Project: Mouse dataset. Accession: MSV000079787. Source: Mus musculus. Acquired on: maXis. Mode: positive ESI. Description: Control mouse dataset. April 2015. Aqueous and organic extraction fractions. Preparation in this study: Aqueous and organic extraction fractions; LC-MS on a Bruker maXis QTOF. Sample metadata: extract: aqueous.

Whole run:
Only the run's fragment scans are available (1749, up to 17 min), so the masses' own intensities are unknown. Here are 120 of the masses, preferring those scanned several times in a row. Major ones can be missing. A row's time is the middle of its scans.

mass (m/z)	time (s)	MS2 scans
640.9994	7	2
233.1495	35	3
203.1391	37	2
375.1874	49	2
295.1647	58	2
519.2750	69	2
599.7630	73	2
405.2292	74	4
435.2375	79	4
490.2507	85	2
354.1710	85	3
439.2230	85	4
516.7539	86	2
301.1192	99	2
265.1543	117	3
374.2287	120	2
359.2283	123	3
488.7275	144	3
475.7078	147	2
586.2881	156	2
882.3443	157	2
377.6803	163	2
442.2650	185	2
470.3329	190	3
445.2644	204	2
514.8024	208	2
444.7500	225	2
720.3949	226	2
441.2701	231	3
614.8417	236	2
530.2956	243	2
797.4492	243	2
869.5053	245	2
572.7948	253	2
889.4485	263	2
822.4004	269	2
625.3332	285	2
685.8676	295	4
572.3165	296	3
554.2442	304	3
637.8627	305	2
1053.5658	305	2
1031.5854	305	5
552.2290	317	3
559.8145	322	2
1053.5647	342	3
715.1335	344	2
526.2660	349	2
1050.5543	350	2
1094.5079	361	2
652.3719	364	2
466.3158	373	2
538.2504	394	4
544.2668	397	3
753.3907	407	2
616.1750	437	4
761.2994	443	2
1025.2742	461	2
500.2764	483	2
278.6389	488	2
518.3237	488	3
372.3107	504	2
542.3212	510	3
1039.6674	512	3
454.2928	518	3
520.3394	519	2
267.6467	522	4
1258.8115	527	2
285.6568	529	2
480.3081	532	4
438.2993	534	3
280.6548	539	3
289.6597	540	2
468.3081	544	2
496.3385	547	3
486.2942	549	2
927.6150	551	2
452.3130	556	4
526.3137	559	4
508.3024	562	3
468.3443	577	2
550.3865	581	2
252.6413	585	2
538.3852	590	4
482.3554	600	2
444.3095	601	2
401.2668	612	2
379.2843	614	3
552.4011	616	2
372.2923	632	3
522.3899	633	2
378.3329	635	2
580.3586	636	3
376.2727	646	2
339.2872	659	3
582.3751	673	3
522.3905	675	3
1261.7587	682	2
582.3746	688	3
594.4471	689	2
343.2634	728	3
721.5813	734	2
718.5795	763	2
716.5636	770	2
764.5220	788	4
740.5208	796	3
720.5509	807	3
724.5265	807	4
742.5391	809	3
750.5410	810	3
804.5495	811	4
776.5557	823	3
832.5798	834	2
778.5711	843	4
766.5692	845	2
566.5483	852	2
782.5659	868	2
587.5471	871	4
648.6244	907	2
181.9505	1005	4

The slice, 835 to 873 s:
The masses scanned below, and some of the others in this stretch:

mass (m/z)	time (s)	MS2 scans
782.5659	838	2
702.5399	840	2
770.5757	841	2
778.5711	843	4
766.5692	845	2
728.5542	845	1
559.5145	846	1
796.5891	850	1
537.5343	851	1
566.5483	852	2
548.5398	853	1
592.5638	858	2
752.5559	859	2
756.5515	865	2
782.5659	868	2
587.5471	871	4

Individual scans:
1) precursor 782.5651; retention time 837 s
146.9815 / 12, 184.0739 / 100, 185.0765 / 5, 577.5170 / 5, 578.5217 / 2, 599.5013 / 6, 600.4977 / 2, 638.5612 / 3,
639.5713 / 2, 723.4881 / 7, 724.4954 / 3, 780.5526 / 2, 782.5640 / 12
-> The ion is C42H82NNaO8P+. (p = 0.97).
Fragment ions: 782.5640 precursor; 723.4881 C39H73NaO8P+ (C3H9N lost); 146.9815 C2H5NaO4P+

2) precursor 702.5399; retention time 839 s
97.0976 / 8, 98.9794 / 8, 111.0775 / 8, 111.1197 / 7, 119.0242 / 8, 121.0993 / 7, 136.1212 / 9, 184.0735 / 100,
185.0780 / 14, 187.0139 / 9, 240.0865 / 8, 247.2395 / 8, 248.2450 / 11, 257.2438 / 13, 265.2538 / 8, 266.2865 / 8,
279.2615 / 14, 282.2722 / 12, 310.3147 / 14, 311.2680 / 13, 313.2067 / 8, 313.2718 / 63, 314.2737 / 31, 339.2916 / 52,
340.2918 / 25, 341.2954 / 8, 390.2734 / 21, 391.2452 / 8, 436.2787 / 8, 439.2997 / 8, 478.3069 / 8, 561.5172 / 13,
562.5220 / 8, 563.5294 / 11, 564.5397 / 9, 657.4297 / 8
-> The ion is C39H77NO7P+. (p = 0.95).
Fragment ions: 436.2787 C21H43NO6P+; 390.2734 C20H41NO4P+; 339.2916 C24H37N+•; 313.2718 C19H37O3+; 187.0139 C7H8O4P+; 184.0735 C5H15NO4P+

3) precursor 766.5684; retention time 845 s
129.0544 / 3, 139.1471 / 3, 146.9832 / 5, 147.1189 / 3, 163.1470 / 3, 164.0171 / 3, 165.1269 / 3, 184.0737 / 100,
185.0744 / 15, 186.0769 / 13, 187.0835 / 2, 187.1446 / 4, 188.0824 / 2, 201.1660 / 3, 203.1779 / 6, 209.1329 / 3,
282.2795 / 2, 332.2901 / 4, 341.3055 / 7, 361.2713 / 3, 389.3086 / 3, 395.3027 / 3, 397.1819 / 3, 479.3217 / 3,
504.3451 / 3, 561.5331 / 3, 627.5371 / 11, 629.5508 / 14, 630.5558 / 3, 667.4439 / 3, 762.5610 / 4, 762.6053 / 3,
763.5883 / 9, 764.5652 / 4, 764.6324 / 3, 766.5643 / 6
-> Tentative composition C44H81NO7P+. (p = 0.59).
Fragment ions: 766.5643 precursor; 629.5508 C41H73O4+; 627.5371 C41H71O4+; 341.3055 C21H41O3+; 203.1779 C15H23+; 184.0737 C5H15NO4P+; 146.9832 C4H4O4P+

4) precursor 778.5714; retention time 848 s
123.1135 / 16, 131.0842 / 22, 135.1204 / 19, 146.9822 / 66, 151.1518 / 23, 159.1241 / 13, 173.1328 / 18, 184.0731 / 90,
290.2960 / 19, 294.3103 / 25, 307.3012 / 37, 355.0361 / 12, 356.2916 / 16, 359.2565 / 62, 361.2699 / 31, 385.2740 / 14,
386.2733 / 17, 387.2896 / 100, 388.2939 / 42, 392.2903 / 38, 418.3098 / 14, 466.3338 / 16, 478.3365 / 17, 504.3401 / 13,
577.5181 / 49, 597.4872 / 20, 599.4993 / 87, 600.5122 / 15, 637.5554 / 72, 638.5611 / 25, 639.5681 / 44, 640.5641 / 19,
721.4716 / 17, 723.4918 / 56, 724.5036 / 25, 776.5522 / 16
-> Tentative composition C45H81NO7P+. (p = 0.83).
Fragment ions: 640.5641 C42H74NO3+; 639.5681 C43H75O3+; 637.5554 C43H73O3+; 599.4993 C39H67O4+; 577.5181 C37H69O4+; 392.2903 C20H43NO4P+; 387.2896 C25H39O3+; 385.2740 C25H37O3+; 359.2565 C23H35O3+; 184.0731 C5H15NO4P+; 173.1328 C13H17+; 131.0842 C10H11+

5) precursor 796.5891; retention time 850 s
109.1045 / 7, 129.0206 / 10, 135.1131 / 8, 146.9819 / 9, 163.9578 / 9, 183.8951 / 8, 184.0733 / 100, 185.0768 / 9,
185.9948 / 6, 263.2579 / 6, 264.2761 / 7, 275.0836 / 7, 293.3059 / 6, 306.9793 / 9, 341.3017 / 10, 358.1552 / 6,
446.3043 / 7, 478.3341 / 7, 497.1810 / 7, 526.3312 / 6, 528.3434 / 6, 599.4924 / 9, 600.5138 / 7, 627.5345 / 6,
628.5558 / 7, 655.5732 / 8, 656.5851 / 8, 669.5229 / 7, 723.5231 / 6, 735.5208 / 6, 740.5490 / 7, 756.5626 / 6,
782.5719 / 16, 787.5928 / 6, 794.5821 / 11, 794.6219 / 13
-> Tentative composition C45H83NO8P+. This scan alone may not settle the call. (p = 0.80).
Fragment ions: 782.5719 C44H81NO8P+ (CH2 lost); 627.5345 C41H71O4+; 528.3434 C28H51NO6P+; 526.3312 C28H49NO6P+; 446.3043 C23H45NO5P+; 358.1552 C20H25NO3P+; 185.9948 C6H5NO4P+; 184.0733 C5H15NO4P+

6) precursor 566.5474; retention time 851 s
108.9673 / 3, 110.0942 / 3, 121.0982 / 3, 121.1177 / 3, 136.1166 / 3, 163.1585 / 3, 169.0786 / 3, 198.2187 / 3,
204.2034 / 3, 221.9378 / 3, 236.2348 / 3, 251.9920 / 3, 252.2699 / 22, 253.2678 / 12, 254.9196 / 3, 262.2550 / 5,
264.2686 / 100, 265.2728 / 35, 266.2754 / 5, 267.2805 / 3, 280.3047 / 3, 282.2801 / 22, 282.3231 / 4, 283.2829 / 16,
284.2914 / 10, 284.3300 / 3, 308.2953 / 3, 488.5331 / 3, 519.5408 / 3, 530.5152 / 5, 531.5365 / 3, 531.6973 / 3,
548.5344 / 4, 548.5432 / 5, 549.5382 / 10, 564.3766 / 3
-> ceramide; Cer 18:1;O2/18:0; C36H71NO3; [M+H]+.
Fragment ions: 282.2801 C18H36NO+; 264.2686 C18H34N+

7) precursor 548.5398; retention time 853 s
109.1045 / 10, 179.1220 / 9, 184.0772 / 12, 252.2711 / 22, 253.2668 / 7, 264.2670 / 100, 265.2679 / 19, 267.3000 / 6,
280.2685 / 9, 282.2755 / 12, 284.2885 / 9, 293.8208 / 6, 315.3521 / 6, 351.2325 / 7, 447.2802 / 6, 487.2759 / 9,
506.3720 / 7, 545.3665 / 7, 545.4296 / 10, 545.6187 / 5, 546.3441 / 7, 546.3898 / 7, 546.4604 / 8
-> Appears at about the same time as scan 6, and the two masses fit one molecule, C36H71NO3, as [M+H]+ there and [M+H-H2O]+ here. Cer 18:1;O2/18:0, C36H71NO3, [M+H-H2O]+; ceramide by its class-specific fragments.
Fragment ions: 264.2670 C18H34N+

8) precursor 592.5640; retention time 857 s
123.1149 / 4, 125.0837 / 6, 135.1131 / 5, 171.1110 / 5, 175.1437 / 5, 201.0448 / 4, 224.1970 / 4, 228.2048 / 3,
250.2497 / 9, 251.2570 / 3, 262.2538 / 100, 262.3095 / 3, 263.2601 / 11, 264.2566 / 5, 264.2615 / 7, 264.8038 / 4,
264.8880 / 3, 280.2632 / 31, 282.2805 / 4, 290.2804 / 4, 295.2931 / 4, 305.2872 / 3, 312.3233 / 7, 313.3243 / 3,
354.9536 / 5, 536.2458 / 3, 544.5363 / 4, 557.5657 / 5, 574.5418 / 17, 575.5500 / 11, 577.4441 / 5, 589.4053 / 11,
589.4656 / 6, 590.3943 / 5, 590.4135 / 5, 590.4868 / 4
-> Likely the lipid Cer 38:2;O2 (C38H73NO3, [M+H]+). (p = 0.76).
Fragment ions: 280.2632 C18H34NO+; 262.2538 C18H32N+

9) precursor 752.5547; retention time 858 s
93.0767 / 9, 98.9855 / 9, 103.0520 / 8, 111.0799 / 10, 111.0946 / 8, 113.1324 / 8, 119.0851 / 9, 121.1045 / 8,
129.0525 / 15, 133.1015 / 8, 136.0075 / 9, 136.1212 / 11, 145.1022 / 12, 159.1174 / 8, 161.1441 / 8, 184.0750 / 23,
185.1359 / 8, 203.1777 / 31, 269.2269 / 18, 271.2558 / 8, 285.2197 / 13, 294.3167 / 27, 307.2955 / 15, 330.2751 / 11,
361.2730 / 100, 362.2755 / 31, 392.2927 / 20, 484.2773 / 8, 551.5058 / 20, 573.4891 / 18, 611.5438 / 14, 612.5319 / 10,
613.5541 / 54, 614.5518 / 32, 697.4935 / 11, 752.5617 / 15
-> The ion is C43H79NO7P+. (p = 0.95).
Fragment ions: 752.5617 precursor; 614.5518 C40H72NO3+; 613.5541 C41H73O3+; 612.5319 C40H70NO3+; 361.2730 C23H37O3+; 294.3167 C20H40N+; 285.2197 C20H29O+; 269.2269 C20H29+; 203.1777 C15H23+; 184.0750 C12H10NO+; 159.1174 C12H15+; 133.1015 C10H13+; 119.0851 C9H11+; 113.1324 C8H17+; 111.0799 C7H11O+

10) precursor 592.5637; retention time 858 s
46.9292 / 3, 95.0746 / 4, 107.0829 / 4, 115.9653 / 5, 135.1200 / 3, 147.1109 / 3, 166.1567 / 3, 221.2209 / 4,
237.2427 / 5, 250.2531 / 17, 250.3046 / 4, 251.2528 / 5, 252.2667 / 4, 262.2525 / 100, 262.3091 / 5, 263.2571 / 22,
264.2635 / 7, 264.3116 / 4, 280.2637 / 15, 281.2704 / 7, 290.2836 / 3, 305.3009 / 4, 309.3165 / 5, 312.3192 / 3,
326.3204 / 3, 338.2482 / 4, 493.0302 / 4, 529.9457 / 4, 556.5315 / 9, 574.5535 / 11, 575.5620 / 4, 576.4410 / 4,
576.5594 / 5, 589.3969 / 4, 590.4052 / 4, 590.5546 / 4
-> Likely the lipid Cer 38:2;O2 (C38H73NO3, [M+H]+). (p = 0.76).
Fragment ions: 574.5535 C38H72NO2+ (H2O lost); 309.3165 C21H41O+; 280.2637 C18H34NO+; 262.2525 C18H32N+; 250.2531 C17H32N+

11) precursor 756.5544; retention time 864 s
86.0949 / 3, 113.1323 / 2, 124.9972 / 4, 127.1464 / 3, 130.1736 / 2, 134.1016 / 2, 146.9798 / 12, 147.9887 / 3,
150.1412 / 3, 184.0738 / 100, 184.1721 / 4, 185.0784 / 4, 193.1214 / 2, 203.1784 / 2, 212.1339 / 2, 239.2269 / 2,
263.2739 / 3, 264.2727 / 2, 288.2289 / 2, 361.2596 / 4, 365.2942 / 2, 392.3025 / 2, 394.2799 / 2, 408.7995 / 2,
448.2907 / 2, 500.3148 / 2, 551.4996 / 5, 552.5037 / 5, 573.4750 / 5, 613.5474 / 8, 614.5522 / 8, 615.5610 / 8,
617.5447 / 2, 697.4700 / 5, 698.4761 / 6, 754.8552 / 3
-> Likely the lipid PC 34:3 (C42H78NO8P, [M+H]+). (p = 0.84).
Fragment ions: 698.4761 C38H69NO8P+ (C4H10 lost); 614.5522 C40H72NO3+; 551.4996 C35H67O4+; 184.0738 C5H15NO4P+

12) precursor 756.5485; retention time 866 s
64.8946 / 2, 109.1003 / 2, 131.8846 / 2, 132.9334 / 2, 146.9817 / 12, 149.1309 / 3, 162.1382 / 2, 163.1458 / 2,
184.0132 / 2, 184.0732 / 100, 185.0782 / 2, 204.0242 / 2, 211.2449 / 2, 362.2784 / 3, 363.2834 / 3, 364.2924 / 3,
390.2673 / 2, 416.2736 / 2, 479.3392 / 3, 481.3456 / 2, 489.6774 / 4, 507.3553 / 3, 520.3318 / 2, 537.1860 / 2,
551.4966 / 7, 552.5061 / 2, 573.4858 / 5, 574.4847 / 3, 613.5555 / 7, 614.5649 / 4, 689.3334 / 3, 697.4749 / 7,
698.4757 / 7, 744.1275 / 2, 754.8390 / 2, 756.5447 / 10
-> Tentative composition C42H79NO8P+. (p = 0.61).
Fragment ions: 756.5447 precursor; 698.4757 C38H69NO8P+ (C4H10 lost); 697.4749 C39H70O8P+ (C3H9N lost); 613.5555 C41H73O3+; 573.4858 C37H65O4+; 184.0732 C5H15NO4P+

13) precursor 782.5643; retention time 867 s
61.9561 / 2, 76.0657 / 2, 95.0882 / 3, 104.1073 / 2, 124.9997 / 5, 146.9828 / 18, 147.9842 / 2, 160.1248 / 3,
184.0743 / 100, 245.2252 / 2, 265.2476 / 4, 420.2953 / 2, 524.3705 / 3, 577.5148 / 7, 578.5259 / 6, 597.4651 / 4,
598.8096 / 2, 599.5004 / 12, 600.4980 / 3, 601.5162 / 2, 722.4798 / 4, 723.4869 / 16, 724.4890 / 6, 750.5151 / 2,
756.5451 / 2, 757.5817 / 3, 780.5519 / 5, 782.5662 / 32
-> The ion is C42H82NNaO8P+. (p = 0.97).
Fragment ions: 782.5662 precursor; 146.9828 C4H4O4P+

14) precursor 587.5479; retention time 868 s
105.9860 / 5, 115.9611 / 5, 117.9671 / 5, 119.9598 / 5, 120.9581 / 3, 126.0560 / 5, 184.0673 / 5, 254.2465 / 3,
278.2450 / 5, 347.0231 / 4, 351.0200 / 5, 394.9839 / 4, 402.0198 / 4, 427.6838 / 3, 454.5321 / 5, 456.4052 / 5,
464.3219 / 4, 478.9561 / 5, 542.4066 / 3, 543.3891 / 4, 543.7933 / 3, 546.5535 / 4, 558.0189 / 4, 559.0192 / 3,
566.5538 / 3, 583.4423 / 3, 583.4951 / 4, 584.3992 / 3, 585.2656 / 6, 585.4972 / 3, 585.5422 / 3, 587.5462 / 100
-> Tentative composition C36H72N2NaO2+. This ion alone may not settle the call.

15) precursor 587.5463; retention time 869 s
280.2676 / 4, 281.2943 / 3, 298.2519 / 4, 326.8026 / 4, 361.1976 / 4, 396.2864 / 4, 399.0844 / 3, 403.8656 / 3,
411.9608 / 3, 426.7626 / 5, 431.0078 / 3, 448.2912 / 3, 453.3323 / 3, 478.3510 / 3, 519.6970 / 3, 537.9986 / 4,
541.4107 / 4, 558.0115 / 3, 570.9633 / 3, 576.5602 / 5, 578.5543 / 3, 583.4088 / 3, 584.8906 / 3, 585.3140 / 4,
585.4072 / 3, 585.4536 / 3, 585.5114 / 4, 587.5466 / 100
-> Tentative composition C36H72N2NaO2+. This ion alone may not settle the call.

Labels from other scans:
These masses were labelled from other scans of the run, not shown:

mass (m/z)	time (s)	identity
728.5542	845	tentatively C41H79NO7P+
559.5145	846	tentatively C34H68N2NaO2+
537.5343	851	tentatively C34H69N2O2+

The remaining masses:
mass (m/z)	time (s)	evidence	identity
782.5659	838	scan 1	C42H82NNaO8P+
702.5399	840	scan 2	C39H77NO7P+
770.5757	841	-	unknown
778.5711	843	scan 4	tentatively C45H81NO7P+
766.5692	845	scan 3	tentatively C44H81NO7P+
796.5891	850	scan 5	tentatively C45H83NO8P+
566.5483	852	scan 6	Cer 18:1;O2/18:0, C36H71NO3 [M+H]+
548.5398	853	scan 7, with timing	probably [M+H-H2O]+ of the molecule that gives 566.5483 (Cer 18:1;O2/18:0)
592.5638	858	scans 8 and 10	likely Cer 38:2;O2, C38H73NO3 [M+H]+
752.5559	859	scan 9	C43H79NO7P+
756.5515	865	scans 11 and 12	likely PC 34:3, C42H78NO8P [M+H]+
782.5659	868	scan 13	C42H82NNaO8P+
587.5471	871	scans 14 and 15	tentatively C36H72N2NaO2+

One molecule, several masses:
- At 852 s, 2 masses probably come from one molecule, Cer 18:1;O2/18:0 (C36H71NO3): 566.5483 [M+H]+ and 548.5398 [M+H-H2O]+.